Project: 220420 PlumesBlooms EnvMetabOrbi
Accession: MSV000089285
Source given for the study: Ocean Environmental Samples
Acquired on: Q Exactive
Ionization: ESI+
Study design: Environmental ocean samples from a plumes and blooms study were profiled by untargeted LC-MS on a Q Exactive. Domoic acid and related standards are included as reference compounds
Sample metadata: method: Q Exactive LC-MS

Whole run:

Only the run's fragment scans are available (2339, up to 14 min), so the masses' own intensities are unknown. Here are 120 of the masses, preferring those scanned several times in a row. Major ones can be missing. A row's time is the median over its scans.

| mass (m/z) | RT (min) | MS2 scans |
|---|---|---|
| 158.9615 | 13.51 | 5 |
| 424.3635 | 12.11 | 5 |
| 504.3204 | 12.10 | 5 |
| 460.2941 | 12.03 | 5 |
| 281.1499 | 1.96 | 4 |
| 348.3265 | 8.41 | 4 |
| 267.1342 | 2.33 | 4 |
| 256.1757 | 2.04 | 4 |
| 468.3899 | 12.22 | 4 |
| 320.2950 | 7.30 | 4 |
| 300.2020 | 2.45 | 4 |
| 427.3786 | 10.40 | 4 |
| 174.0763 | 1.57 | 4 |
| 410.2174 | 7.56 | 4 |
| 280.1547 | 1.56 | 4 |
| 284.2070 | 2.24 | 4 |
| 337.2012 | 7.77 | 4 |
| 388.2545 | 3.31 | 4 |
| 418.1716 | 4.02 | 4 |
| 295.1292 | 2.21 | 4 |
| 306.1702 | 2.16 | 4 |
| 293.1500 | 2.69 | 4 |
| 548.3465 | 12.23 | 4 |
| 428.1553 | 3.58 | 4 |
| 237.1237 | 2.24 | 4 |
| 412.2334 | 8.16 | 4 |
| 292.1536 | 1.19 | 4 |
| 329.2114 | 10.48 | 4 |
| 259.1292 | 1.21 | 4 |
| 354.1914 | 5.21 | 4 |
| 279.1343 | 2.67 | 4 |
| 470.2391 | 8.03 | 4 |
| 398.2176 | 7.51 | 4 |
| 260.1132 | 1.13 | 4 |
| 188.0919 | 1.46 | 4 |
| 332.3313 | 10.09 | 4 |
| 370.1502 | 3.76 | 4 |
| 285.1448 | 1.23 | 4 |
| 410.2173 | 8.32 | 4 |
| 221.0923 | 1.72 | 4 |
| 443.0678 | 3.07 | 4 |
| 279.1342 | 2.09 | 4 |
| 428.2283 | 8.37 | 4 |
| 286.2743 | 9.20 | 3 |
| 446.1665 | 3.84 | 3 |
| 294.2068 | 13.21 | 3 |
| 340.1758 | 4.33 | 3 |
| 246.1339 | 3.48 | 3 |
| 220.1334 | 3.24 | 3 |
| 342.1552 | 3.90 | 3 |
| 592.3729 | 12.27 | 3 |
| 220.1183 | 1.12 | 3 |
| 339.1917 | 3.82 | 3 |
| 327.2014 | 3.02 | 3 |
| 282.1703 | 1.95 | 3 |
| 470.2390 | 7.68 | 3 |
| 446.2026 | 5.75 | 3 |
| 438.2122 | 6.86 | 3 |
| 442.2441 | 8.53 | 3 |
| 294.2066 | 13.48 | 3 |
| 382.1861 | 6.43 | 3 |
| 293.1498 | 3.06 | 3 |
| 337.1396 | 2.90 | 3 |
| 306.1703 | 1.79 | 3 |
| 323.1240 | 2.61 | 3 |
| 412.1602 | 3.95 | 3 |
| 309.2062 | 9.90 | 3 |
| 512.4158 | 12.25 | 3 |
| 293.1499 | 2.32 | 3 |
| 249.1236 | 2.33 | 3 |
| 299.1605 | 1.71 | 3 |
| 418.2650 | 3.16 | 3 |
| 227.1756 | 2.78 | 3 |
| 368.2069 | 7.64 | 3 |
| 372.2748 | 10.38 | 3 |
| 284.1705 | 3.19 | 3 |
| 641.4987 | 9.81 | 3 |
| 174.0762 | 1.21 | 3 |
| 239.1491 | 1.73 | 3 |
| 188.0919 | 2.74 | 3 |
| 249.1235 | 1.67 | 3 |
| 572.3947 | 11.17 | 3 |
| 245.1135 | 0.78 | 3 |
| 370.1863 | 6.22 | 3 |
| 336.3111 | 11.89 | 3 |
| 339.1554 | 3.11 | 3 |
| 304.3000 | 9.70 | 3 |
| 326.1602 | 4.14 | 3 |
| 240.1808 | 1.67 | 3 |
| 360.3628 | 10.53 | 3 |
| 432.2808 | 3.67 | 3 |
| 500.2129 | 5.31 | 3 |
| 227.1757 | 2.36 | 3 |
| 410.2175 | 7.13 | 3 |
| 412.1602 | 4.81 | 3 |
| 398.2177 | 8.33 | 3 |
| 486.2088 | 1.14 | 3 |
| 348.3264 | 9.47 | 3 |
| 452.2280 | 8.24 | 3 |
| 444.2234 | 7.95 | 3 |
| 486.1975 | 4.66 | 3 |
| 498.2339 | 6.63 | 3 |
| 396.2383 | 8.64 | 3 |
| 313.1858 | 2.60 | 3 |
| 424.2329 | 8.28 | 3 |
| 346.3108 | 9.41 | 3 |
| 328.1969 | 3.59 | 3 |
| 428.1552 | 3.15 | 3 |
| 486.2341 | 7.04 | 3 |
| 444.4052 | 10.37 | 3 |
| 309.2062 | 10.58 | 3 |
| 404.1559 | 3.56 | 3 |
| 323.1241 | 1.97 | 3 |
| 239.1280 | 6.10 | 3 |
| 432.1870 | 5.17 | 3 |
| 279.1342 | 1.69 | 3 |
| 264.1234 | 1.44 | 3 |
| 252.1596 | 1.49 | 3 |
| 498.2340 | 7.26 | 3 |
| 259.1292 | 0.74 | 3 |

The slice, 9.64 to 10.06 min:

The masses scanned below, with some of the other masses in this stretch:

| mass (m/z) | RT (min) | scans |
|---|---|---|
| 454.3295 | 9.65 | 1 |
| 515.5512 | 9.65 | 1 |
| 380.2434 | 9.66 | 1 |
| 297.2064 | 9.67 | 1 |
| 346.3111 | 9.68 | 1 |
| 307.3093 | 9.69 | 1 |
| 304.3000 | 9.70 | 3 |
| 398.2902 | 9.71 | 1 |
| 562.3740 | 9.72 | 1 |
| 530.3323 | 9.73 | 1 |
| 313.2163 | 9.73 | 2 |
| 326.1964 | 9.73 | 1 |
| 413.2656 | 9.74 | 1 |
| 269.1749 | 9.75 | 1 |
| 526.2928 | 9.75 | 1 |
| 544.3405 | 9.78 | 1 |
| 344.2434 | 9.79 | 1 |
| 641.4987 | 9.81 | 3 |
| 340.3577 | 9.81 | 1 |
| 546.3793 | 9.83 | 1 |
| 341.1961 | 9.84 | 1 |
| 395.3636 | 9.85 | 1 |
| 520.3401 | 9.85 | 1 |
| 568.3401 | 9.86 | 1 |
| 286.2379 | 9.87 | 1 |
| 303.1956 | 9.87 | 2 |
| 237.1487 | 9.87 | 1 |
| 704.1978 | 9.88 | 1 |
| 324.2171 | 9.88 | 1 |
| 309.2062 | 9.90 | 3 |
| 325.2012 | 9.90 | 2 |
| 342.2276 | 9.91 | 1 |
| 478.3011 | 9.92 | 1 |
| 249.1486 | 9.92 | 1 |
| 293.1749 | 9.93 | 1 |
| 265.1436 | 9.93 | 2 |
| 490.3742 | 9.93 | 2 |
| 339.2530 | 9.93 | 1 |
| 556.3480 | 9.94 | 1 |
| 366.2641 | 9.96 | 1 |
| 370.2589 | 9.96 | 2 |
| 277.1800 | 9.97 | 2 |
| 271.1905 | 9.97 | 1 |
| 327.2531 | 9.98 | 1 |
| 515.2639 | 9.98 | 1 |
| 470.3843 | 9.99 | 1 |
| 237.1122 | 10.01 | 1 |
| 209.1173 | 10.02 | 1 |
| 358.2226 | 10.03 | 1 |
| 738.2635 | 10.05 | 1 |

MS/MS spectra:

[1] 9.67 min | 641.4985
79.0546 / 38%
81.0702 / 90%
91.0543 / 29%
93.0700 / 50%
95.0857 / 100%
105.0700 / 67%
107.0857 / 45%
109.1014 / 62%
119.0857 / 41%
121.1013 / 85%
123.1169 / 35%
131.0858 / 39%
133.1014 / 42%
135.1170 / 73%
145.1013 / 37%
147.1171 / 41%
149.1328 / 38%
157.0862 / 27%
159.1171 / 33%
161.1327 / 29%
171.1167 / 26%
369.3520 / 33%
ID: Likely formula C37H68O8 ([M+H]+, ion C37H69O8+). Confidence 0.89.
Fragment ions:
- 171.1167 = C13H15+
- 161.1327 = C12H17+
- 159.1171 = C12H15+
- 157.0862 = C8H13O3+
- 149.1328 = C11H17+
- 147.1171 = C11H15+
- 145.1013 = C11H13+
- 135.1170 = C10H15+
- 133.1014 = C10H13+
- 131.0858 = C10H11+
- 123.1169 = C9H15+
- 121.1013 = C9H13+
- 119.0857 = C9H11+
- 109.1014 = C8H13+
- 107.0857 = C8H11+
- 105.0700 = C8H9+
- 95.0857 = C7H11+
- 93.0700 = C7H9+
- 91.0543 = C7H7+
- 81.0702 = C6H9+
- 79.0546 = C6H7+

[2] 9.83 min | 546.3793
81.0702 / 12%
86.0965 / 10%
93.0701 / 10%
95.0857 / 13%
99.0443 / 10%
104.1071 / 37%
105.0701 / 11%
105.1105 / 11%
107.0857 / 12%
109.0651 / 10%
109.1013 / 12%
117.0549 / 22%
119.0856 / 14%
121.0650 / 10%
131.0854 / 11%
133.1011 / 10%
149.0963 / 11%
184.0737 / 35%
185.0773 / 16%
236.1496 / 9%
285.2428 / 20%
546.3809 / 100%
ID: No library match. Candidate ion formulas, none certain: C32H52NO6+, score 0.89. Assuming C32H52NO6+: assigned ions: 285.2428 C17H33O3+, 236.1496 C10H22NO5+, 149.0963 C10H13O+, 133.1011 C10H13+, 131.0854 C10H11+, 121.0650 C8H9O+, 119.0856 C9H11+, 117.0549 C5H9O3+, 109.1013 C8H13+, 109.0651 C7H9O+, 107.0857 C8H11+, 105.0701 C8H9+, 99.0443 C5H7O2+, 95.0857 C7H11+, 93.0701 C7H9+, 81.0702 C6H9+.

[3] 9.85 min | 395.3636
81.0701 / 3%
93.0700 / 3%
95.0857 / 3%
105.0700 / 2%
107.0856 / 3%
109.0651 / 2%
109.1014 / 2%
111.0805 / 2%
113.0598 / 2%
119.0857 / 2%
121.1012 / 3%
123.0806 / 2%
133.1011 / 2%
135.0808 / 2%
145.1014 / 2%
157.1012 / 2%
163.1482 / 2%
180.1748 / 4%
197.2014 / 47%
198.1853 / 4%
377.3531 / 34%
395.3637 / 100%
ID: Best ion formula, uncertain: C24H47N2O2+. Confidence 0.78.
Fragment ions:
- 395.3637 = precursor
- 377.3531 = C24H45N2O+ loss of H2O
- 198.1853 = C12H24NO+
- 197.2014 = C12H25N2+
- 180.1748 = C12H22N+
- 121.1012 = C9H13+
- 107.0856 = C8H11+
- 95.0857 = C7H11+
- 93.0700 = C7H9+
- 81.0701 = C6H9+

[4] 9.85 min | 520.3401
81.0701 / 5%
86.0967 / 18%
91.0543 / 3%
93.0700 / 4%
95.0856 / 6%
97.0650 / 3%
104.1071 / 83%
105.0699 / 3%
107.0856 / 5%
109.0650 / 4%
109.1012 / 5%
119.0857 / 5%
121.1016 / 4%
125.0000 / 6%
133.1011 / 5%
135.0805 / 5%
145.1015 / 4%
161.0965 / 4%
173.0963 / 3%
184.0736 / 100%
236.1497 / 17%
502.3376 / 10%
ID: Level 3: LPC 18:2 | C26H50NO7P | [M+H]+.
Fragment ions:
- 184.0736 = C5H15NO4P+
- 145.1015 = C11H13+
- 135.0805 = C9H11O+
- 133.1011 = C10H13+
- 125.0000 = C2H6O4P+
- 121.1016 = C9H13+
- 119.0857 = C9H11+
- 109.1012 = C8H13+
- 109.0650 = C7H9O+
- 107.0856 = C8H11+
- 104.1071 = C5H14NO+
- 95.0856 = C7H11+
- 86.0967 = C5H12N+
- 81.0701 = C6H9+

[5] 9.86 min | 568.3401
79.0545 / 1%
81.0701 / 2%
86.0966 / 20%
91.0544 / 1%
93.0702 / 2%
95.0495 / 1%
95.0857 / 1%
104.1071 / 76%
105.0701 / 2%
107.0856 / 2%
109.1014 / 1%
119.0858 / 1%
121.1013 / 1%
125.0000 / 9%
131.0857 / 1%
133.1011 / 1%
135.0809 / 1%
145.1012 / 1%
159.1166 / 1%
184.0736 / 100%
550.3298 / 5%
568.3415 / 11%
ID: lysophosphatidylcholine; LPC 22:6; C30H50NO7P; [M+H]+.
Fragment ions:
- 568.3415 = precursor
- 550.3298 = C30H49NO6P+ loss of H2O
- 184.0736 = C5H15NO4P+
- 125.0000 = C2H6O4P+
- 104.1071 = C5H14NO+
- 86.0966 = C5H12N+

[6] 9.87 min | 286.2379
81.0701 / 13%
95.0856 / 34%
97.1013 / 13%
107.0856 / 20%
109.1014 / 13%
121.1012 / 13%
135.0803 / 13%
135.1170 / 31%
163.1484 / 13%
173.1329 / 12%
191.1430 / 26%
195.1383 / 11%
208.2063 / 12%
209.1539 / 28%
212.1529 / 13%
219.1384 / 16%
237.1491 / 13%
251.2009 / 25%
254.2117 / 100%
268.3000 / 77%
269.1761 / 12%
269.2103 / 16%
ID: Ion formula C16H32NO3+; adduct and structure open. Confidence 1.00.
Fragment ions:
- 254.2117 = C15H28NO2+ loss of CH4O
- 251.2009 = C16H27O2+ loss of H2O + NH3
- 209.1539 = C13H21O2+
- 208.2063 = C14H26N+ loss of C2H6O3
- 191.1430 = C13H19O+
- 173.1329 = C13H17+
- 135.1170 = C10H15+
- 135.0803 = C9H11O+
- 121.1012 = C9H13+
- 109.1014 = C8H13+
- 107.0856 = C8H11+
- 97.1013 = C7H13+
- 95.0856 = C7H11+
- 81.0701 = C6H9+

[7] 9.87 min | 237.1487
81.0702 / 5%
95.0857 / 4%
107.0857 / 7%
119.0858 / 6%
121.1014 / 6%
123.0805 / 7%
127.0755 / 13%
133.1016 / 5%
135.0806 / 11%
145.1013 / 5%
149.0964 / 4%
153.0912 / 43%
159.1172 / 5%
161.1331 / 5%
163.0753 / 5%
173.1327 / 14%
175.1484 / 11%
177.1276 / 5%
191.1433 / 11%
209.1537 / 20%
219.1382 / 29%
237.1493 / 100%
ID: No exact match. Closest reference: Terrecyclic Acid, C=C1C(=O)CC2C3CCC(C(=O)O)C12CC3(C)C ([M+H]+ 249.1485), shifted by -12.0000 (-C). Likely C14H20O3, observed as [M+H]+. Treat the relationship as a lead only.
Fragment ions:
- 237.1493 = precursor
- 219.1382 = C14H19O2+ loss of H2O
- 209.1537 = C13H21O2+ loss of CO
- 191.1433 = C13H19O+ loss of CH2O2
- 177.1276 = C12H17O+ loss of C2H4O2
- 175.1484 = C13H19+ loss of CH2O3
- 173.1327 = C13H17+ loss of CH2O2 + H2O
- 163.0753 = C10H11O2+ loss of C4H10O
- 161.1331 = C12H17+ loss of C2H4O3
- 159.1172 = C12H15+ loss of C2H6O3
- 153.0912 = C9H13O2+ loss of C5H8O
- 149.0964 = C10H13O+ loss of C4H8O2
- 145.1013 = C11H13+ loss of C3H8O3
- 135.0806 = C9H11O+
- 133.1016 = C10H13+
- 123.0805 = C8H11O+
- 121.1014 = C9H13+
- 119.0858 = C9H11+
- 107.0857 = C8H11+
- 95.0857 = C7H11+
- 81.0702 = C6H9+

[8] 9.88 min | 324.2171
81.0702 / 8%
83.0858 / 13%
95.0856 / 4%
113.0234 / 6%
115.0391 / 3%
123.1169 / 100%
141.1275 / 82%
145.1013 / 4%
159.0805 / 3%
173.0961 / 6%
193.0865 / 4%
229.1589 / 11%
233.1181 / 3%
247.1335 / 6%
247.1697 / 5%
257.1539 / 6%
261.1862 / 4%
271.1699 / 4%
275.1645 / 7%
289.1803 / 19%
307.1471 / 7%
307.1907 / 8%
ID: Ion formula C18H30NO4+; adduct and structure open. Confidence 1.00. Class: Benzene and substituted derivatives.
Fragment ions:
- 307.1907 = C18H27O4+ loss of NH3
- 289.1803 = C18H25O3+ loss of H2O + NH3
- 275.1645 = C17H23O3+
- 257.1539 = C17H21O2+
- 247.1697 = C16H23O2+ loss of C2H7NO2
- 247.1335 = C15H19O3+
- 229.1589 = C16H21O+
- 173.0961 = C12H13O+
- 141.1275 = C9H17O+
- 123.1169 = C9H15+
- 113.0234 = C5H5O3+
- 83.0858 = C6H11+
- 81.0702 = C6H9+

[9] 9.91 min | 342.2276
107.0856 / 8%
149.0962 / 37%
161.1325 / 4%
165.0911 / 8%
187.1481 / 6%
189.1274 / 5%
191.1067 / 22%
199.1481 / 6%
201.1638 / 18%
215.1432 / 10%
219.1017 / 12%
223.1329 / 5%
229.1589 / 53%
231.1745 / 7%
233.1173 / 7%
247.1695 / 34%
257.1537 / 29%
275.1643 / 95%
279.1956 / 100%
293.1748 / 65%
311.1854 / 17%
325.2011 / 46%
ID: Likely formula C18H28O5 ([M+NH4]+, ion C18H32NO5+). Confidence 0.99.
Fragment ions:
- 325.2011 = C18H29O5+ loss of NH3
- 311.1854 = C17H27O5+ loss of CH5N
- 293.1748 = C17H25O4+
- 279.1956 = C17H27O3+ loss of CH5NO2
- 275.1643 = C17H23O3+
- 257.1537 = C17H21O2+
- 247.1695 = C16H23O2+
- 231.1745 = C16H23O+
- 229.1589 = C16H21O+
- 223.1329 = C13H19O3+
- 215.1432 = C15H19O+
- 201.1638 = C15H21+
- 199.1481 = C15H19+
- 187.1481 = C14H19+
- 165.0911 = C10H13O2+
- 161.1325 = C12H17+
- 149.0962 = C10H13O+
- 107.0856 = C8H11+

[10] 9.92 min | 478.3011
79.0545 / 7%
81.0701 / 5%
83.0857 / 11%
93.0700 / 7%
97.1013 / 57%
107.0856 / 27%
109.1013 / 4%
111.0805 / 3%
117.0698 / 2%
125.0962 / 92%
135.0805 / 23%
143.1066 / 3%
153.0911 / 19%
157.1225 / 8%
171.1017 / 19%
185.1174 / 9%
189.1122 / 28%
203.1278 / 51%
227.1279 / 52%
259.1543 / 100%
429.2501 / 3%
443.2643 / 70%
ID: Best ion formula, uncertain: C23H44NO9+.
Fragment ions:
- 443.2643 = C23H39O8+ loss of H2O + NH3
- 259.1543 = C13H23O5+
- 227.1279 = C12H19O4+
- 203.1278 = C10H19O4+
- 189.1122 = C9H17O4+
- 185.1174 = C10H17O3+
- 171.1017 = C9H15O3+
- 157.1225 = C9H17O2+
- 153.0911 = C9H13O2+
- 135.0805 = C9H11O+
- 125.0962 = C8H13O+
- 107.0856 = C8H11+
- 97.1013 = C7H13+
- 93.0700 = C7H9+
- 83.0857 = C6H11+
- 81.0701 = C6H9+
- 79.0545 = C6H7+

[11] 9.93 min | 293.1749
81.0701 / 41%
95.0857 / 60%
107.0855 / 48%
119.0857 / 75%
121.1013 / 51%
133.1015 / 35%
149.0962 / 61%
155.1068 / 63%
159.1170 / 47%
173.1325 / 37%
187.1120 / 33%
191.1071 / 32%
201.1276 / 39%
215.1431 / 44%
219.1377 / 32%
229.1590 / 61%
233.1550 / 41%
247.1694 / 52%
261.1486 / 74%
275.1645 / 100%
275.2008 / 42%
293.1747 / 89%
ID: Ion formula C17H25O4+; adduct and structure open. Confidence 0.99.
Fragment ions:
- 293.1747 = precursor
- 275.1645 = C17H23O3+ loss of H2O
- 261.1486 = C16H21O3+ loss of CH4O
- 247.1694 = C16H23O2+ loss of CH2O2
- 229.1590 = C16H21O+ loss of CH2O2 + H2O
- 219.1377 = C14H19O2+ loss of C3H6O2
- 215.1431 = C15H19O+ loss of C2H6O3
- 201.1276 = C14H17O+ loss of C3H8O3
- 191.1071 = C12H15O2+
- 187.1120 = C13H15O+
- 173.1325 = C13H17+
- 159.1170 = C12H15+
- 155.1068 = C9H15O2+
- 149.0962 = C10H13O+
- 133.1015 = C10H13+
- 121.1013 = C9H13+
- 119.0857 = C9H11+
- 107.0855 = C8H11+
- 95.0857 = C7H11+
- 81.0701 = C6H9+

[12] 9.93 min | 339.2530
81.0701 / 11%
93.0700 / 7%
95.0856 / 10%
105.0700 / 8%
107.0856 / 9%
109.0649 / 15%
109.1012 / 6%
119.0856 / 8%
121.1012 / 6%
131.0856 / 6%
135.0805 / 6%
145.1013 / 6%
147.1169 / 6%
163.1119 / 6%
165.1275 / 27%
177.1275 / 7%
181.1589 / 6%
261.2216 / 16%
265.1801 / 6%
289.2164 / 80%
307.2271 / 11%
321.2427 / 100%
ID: Likely formula C20H34O4 ([M+H]+, ion C20H35O4+). Confidence 0.99.
Fragment ions:
- 321.2427 = C20H33O3+ loss of H2O
- 307.2271 = C19H31O3+ loss of CH4O
- 289.2164 = C19H29O2+
- 265.1801 = C16H25O3+ loss of C4H10O
- 261.2216 = C18H29O+ loss of C2H6O3
- 181.1589 = C12H21O+
- 177.1275 = C12H17O+
- 165.1275 = C11H17O+
- 163.1119 = C11H15O+
- 147.1169 = C11H15+
- 145.1013 = C11H13+
- 135.0805 = C9H11O+
- 131.0856 = C10H11+
- 121.1012 = C9H13+
- 119.0856 = C9H11+
- 109.1012 = C8H13+
- 109.0649 = C7H9O+
- 107.0856 = C8H11+
- 105.0700 = C8H9+
- 95.0856 = C7H11+
- 93.0700 = C7H9+
- 81.0701 = C6H9+

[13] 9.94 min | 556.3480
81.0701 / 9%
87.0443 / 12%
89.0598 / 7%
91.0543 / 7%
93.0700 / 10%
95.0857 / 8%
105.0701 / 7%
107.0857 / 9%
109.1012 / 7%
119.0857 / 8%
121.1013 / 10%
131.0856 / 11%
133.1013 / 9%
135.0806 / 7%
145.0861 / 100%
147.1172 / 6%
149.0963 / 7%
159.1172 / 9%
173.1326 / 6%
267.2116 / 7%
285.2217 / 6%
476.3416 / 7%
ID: Likely formula C29H46O9 ([M+NH4]+, ion C29H50NO9+). Confidence 0.89.
Fragment ions:
- 285.2217 = C20H29O+
- 267.2116 = C20H27+
- 173.1326 = C13H17+
- 159.1172 = C12H15+
- 149.0963 = C10H13O+
- 147.1172 = C11H15+
- 145.0861 = C7H13O3+
- 135.0806 = C9H11O+
- 133.1013 = C10H13+
- 131.0856 = C10H11+
- 121.1013 = C9H13+
- 119.0857 = C9H11+
- 109.1012 = C8H13+
- 107.0857 = C8H11+
- 105.0701 = C8H9+
- 95.0857 = C7H11+
- 93.0700 = C7H9+
- 91.0543 = C7H7+
- 89.0598 = C4H9O2+
- 87.0443 = C4H7O2+
- 81.0701 = C6H9+

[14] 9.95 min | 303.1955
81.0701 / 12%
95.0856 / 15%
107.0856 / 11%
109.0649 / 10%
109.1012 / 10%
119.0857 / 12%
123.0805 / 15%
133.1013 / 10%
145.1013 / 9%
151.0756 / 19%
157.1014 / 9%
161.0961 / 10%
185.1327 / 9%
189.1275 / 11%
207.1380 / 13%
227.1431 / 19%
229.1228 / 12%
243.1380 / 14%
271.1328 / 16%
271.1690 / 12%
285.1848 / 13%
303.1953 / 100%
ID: Ion formula C19H27O3+; adduct and structure open. Confidence 1.00.
Fragment ions:
- 303.1953 = precursor
- 285.1848 = C19H25O2+ loss of H2O
- 271.1690 = C18H23O2+ loss of CH4O
- 243.1380 = C16H19O2+ loss of C3H8O
- 229.1228 = C15H17O2+ loss of C4H10O
- 227.1431 = C16H19O+ loss of C3H8O2
- 207.1380 = C13H19O2+ loss of C6H8O
- 189.1275 = C13H17O+
- 185.1327 = C14H17+
- 161.0961 = C11H13O+
- 157.1014 = C12H13+
- 151.0756 = C9H11O2+
- 145.1013 = C11H13+
- 133.1013 = C10H13+
- 123.0805 = C8H11O+
- 119.0857 = C9H11+
- 109.1012 = C8H13+
- 109.0649 = C7H9O+
- 107.0856 = C8H11+
- 95.0856 = C7H11+
- 81.0701 = C6H9+

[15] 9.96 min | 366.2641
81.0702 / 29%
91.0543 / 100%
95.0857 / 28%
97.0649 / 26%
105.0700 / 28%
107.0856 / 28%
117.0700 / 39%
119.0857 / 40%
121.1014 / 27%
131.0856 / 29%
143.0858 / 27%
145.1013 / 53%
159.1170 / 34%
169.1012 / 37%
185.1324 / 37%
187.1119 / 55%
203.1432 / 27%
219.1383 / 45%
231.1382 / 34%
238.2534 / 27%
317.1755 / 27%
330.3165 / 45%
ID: Ion formula C21H36NO4+; adduct and structure open. Confidence 1.00.
Fragment ions:
- 238.2534 = C16H32N+
- 219.1383 = C14H19O2+
- 203.1432 = C14H19O+
- 187.1119 = C13H15O+
- 185.1324 = C14H17+
- 169.1012 = C13H13+
- 159.1170 = C12H15+
- 145.1013 = C11H13+
- 143.0858 = C11H11+
- 131.0856 = C10H11+
- 121.1014 = C9H13+
- 119.0857 = C9H11+
- 117.0700 = C9H9+
- 107.0856 = C8H11+
- 105.0700 = C8H9+
- 97.0649 = C6H9O+
- 95.0857 = C7H11+
- 91.0543 = C7H7+
- 81.0702 = C6H9+

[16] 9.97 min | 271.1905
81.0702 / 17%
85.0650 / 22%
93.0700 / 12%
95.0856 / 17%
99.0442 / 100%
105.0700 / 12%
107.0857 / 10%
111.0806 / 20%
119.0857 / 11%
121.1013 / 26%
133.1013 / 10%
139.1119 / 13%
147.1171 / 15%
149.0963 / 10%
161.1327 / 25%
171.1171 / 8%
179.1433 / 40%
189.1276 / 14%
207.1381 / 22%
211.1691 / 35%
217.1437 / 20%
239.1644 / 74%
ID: Likely formula C15H26O4 ([M+H]+, ion C15H27O4+). Confidence 0.88.
Fragment ions:
- 239.1644 = C14H23O3+ loss of CH4O
- 217.1437 = C11H21O4+ loss of C4H6
- 211.1691 = C13H23O2+ loss of C2H4O2
- 207.1381 = C13H19O2+
- 189.1276 = C13H17O+
- 179.1433 = C12H19O+ loss of C3H8O3
- 171.1171 = C13H15+
- 161.1327 = C12H17+
- 149.0963 = C10H13O+
- 147.1171 = C11H15+
- 139.1119 = C9H15O+
- 133.1013 = C10H13+
- 121.1013 = C9H13+
- 119.0857 = C9H11+
- 111.0806 = C7H11O+
- 107.0857 = C8H11+
- 105.0700 = C8H9+
- 99.0442 = C5H7O2+
- 95.0856 = C7H11+
- 93.0700 = C7H9+
- 85.0650 = C5H9O+
- 81.0702 = C6H9+

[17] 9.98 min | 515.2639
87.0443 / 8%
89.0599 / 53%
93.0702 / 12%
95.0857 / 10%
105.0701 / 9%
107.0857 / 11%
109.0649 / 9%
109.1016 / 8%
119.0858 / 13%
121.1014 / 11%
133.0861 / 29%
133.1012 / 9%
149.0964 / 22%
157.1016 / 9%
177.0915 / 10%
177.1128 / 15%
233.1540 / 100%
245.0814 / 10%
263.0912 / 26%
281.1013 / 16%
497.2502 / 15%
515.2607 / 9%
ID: Best ion formula, uncertain: C29H39O8+. Confidence 0.81.
Fragment ions:
- 515.2607 = precursor
- 281.1013 = C14H17O6+
- 263.0912 = C14H15O5+
- 245.0814 = C14H13O4+
- 233.1540 = C15H21O2+
- 177.0915 = C11H13O2+
- 157.1016 = C12H13+
- 149.0964 = C10H13O+
- 133.1012 = C10H13+
- 121.1014 = C9H13+
- 119.0858 = C9H11+
- 109.1016 = C8H13+
- 109.0649 = C7H9O+
- 107.0857 = C8H11+
- 105.0701 = C8H9+
- 95.0857 = C7H11+
- 93.0702 = C7H9+
- 87.0443 = C4H7O2+

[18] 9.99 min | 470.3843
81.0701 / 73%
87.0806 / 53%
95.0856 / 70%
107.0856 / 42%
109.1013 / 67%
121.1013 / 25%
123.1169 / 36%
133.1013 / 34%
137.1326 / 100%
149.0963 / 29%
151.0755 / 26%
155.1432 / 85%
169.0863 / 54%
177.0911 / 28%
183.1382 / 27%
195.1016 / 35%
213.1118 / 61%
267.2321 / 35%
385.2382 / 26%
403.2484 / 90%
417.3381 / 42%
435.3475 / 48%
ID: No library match. No formula scored well. Mass differences fit H2O + NH3 to 435.3475. Small ions: 169.0863 C9H13O3+, 155.1432 C10H19O+, 151.0755 C9H11O2+, 149.0963 C10H13O+, 137.1326 C10H17+, 133.1013 C10H13+, 123.1169 C9H15+, 121.1013 C9H13+, 109.1013 C8H13+, 107.0856 C8H11+, 95.0856 C7H11+, 87.0806 C5H11O+, 81.0701 C6H9+.

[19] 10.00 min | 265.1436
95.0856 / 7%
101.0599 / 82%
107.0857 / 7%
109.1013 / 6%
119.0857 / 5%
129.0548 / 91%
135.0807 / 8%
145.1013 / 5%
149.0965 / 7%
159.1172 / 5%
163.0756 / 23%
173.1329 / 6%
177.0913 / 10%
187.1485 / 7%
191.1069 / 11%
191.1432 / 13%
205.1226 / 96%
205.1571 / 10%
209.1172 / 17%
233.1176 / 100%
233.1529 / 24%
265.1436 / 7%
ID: Likely formula C15H20O4 ([M+H]+, ion C15H21O4+). Confidence 0.99.
Fragment ions:
- 265.1436 = precursor
- 233.1176 = C14H17O3+ loss of CH4O
- 209.1172 = C12H17O3+ loss of C3H4O
- 205.1226 = C13H17O2+ loss of C2H4O2
- 191.1432 = C13H19O+ loss of C2H2O3
- 191.1069 = C12H15O2+ loss of C3H6O2
- 187.1485 = C14H19+ loss of CH2O4
- 177.0913 = C11H13O2+ loss of C4H8O2
- 173.1329 = C13H17+ loss of C2H4O4
- 163.0756 = C10H11O2+
- 159.1172 = C12H15+
- 149.0965 = C10H13O+
- 145.1013 = C11H13+
- 135.0807 = C9H11O+
- 129.0548 = C6H9O3+
- 119.0857 = C9H11+
- 109.1013 = C8H13+
- 107.0857 = C8H11+
- 101.0599 = C5H9O2+
- 95.0856 = C7H11+

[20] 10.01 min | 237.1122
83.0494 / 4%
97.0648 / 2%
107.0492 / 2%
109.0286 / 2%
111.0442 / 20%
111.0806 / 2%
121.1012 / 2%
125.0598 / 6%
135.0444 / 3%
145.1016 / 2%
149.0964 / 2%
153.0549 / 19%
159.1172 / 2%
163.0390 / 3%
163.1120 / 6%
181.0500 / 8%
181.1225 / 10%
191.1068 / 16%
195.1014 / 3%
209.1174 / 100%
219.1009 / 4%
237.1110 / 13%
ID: Ion formula C13H17O4+; adduct and structure open. Confidence 0.99.
Fragment ions:
- 237.1110 = precursor
- 209.1174 = C12H17O3+ loss of CO
- 191.1068 = C12H15O2+ loss of CH2O2
- 181.1225 = C11H17O2+ loss of C2O2
- 181.0500 = C9H9O4+ loss of C4H8
- 163.1120 = C11H15O+ loss of C2H2O3
- 153.0549 = C8H9O3+ loss of C5H8O
- 125.0598 = C7H9O2+
- 111.0442 = C6H7O2+
- 83.0494 = C5H7O+

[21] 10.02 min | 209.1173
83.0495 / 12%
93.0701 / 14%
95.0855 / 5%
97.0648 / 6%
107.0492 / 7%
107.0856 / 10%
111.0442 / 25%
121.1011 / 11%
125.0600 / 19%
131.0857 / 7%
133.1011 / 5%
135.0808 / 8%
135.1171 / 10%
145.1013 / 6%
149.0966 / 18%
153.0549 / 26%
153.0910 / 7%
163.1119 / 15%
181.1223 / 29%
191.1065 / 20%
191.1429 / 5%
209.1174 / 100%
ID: Ion formula C12H17O3+; adduct and structure open. Confidence 1.00.
Fragment ions:
- 209.1174 = precursor
- 191.1065 = C12H15O2+ loss of H2O
- 181.1223 = C11H17O2+ loss of CO
- 163.1119 = C11H15O+ loss of CH2O2
- 153.0910 = C9H13O2+ loss of C3H4O
- 153.0549 = C8H9O3+ loss of C4H8
- 149.0966 = C10H13O+ loss of C2H4O2
- 145.1013 = C11H13+ loss of CH2O2 + H2O
- 135.1171 = C10H15+ loss of C2H2O3
- 135.0808 = C9H11O+ loss of C3H6O2
- 133.1011 = C10H13+ loss of C2H4O3
- 131.0857 = C10H11+ loss of C2H6O3
- 125.0600 = C7H9O2+ loss of C5H8O
- 121.1011 = C9H13+ loss of C3H4O3
- 111.0442 = C6H7O2+ loss of C6H10O
- 107.0856 = C8H11+
- 107.0492 = C7H7O+
- 97.0648 = C6H9O+
- 95.0855 = C7H11+
- 93.0701 = C7H9+
- 83.0495 = C5H7O+

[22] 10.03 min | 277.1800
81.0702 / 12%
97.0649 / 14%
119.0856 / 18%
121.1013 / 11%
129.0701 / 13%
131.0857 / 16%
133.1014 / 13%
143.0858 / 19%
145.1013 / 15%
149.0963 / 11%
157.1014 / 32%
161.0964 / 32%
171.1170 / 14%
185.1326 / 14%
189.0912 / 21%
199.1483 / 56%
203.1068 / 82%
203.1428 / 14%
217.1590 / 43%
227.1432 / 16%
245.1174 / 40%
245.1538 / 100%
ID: Ion formula C17H25O3+; adduct and structure open. Confidence 1.00.
Fragment ions:
- 245.1538 = C16H21O2+ loss of CH4O
- 227.1432 = C16H19O+
- 217.1590 = C15H21O+ loss of C2H4O2
- 203.1428 = C14H19O+ loss of C3H6O2
- 203.1068 = C13H15O2+ loss of C4H10O
- 199.1483 = C15H19+ loss of C2H6O3
- 189.0912 = C12H13O2+ loss of C5H12O
- 185.1326 = C14H17+ loss of C3H8O3
- 171.1170 = C13H15+
- 161.0964 = C11H13O+
- 157.1014 = C12H13+
- 149.0963 = C10H13O+
- 145.1013 = C11H13+
- 143.0858 = C11H11+
- 133.1014 = C10H13+
- 131.0857 = C10H11+
- 129.0701 = C10H9+
- 121.1013 = C9H13+
- 119.0856 = C9H11+
- 97.0649 = C6H9O+
- 81.0702 = C6H9+

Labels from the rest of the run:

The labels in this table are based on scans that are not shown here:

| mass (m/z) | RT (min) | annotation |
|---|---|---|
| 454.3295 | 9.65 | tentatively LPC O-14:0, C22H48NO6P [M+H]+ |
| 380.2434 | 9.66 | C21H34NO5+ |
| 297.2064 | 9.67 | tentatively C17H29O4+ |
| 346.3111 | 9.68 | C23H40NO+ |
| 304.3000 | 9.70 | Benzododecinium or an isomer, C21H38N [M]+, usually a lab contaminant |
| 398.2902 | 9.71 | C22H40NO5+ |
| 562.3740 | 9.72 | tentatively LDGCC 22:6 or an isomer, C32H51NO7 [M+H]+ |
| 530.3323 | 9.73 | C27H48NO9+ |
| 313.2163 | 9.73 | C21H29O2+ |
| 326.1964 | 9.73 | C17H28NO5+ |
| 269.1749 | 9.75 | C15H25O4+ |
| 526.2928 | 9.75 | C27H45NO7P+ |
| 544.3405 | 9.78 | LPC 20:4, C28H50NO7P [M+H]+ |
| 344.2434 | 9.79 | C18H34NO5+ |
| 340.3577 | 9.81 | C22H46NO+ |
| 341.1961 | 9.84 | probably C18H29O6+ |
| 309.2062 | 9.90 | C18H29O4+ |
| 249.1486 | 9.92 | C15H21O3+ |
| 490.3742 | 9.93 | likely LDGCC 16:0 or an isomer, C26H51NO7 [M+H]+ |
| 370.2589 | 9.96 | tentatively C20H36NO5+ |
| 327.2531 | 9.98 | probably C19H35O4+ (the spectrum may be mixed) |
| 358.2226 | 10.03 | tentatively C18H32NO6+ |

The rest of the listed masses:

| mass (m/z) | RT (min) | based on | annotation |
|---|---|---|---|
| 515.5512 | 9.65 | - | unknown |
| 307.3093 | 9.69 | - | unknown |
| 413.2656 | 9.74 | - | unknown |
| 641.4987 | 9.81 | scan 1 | probably C37H68O8 [M+H]+ |
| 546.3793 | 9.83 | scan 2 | unknown |
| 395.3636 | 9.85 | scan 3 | tentatively C24H47N2O2+ |
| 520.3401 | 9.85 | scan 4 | LPC 18:2, C26H50NO7P [M+H]+ |
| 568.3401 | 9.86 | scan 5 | LPC 22:6, C30H50NO7P [M+H]+ |
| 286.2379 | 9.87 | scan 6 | C16H32NO3+ |
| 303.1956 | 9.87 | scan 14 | C19H27O3+ |
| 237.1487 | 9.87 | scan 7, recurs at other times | probably C14H20O3 [M+H]+ (perhaps background, or a peak's tail) |
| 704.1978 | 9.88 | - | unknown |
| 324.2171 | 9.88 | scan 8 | C18H30NO4+ |
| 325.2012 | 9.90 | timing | probably [M+H]+ of the molecule that gives 342.2276 (C18H28O5) |
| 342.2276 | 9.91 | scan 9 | probably C18H28O5 [M+NH4]+ |
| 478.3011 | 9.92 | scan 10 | tentatively C23H44NO9+ |
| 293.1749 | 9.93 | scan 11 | C17H25O4+ |
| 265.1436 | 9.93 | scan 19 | probably C15H20O4 [M+H]+ |
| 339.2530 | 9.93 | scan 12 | probably C20H34O4 [M+H]+ |
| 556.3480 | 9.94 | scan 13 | probably C29H46O9 [M+NH4]+ |
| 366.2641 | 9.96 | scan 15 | C21H36NO4+ |
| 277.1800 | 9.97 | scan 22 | C17H25O3+ |
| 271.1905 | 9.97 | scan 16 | probably C15H26O4 [M+H]+ |
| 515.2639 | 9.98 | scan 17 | tentatively C29H39O8+ |
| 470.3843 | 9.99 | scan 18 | unknown |
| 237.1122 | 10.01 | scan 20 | C13H17O4+ |
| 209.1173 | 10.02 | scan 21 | C12H17O3+ |
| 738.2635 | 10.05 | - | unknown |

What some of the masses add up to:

- At 9.91 min, 2 masses probably come from one molecule, C18H28O5: 342.2276 [M+NH4]+ and 325.2012 [M+H]+.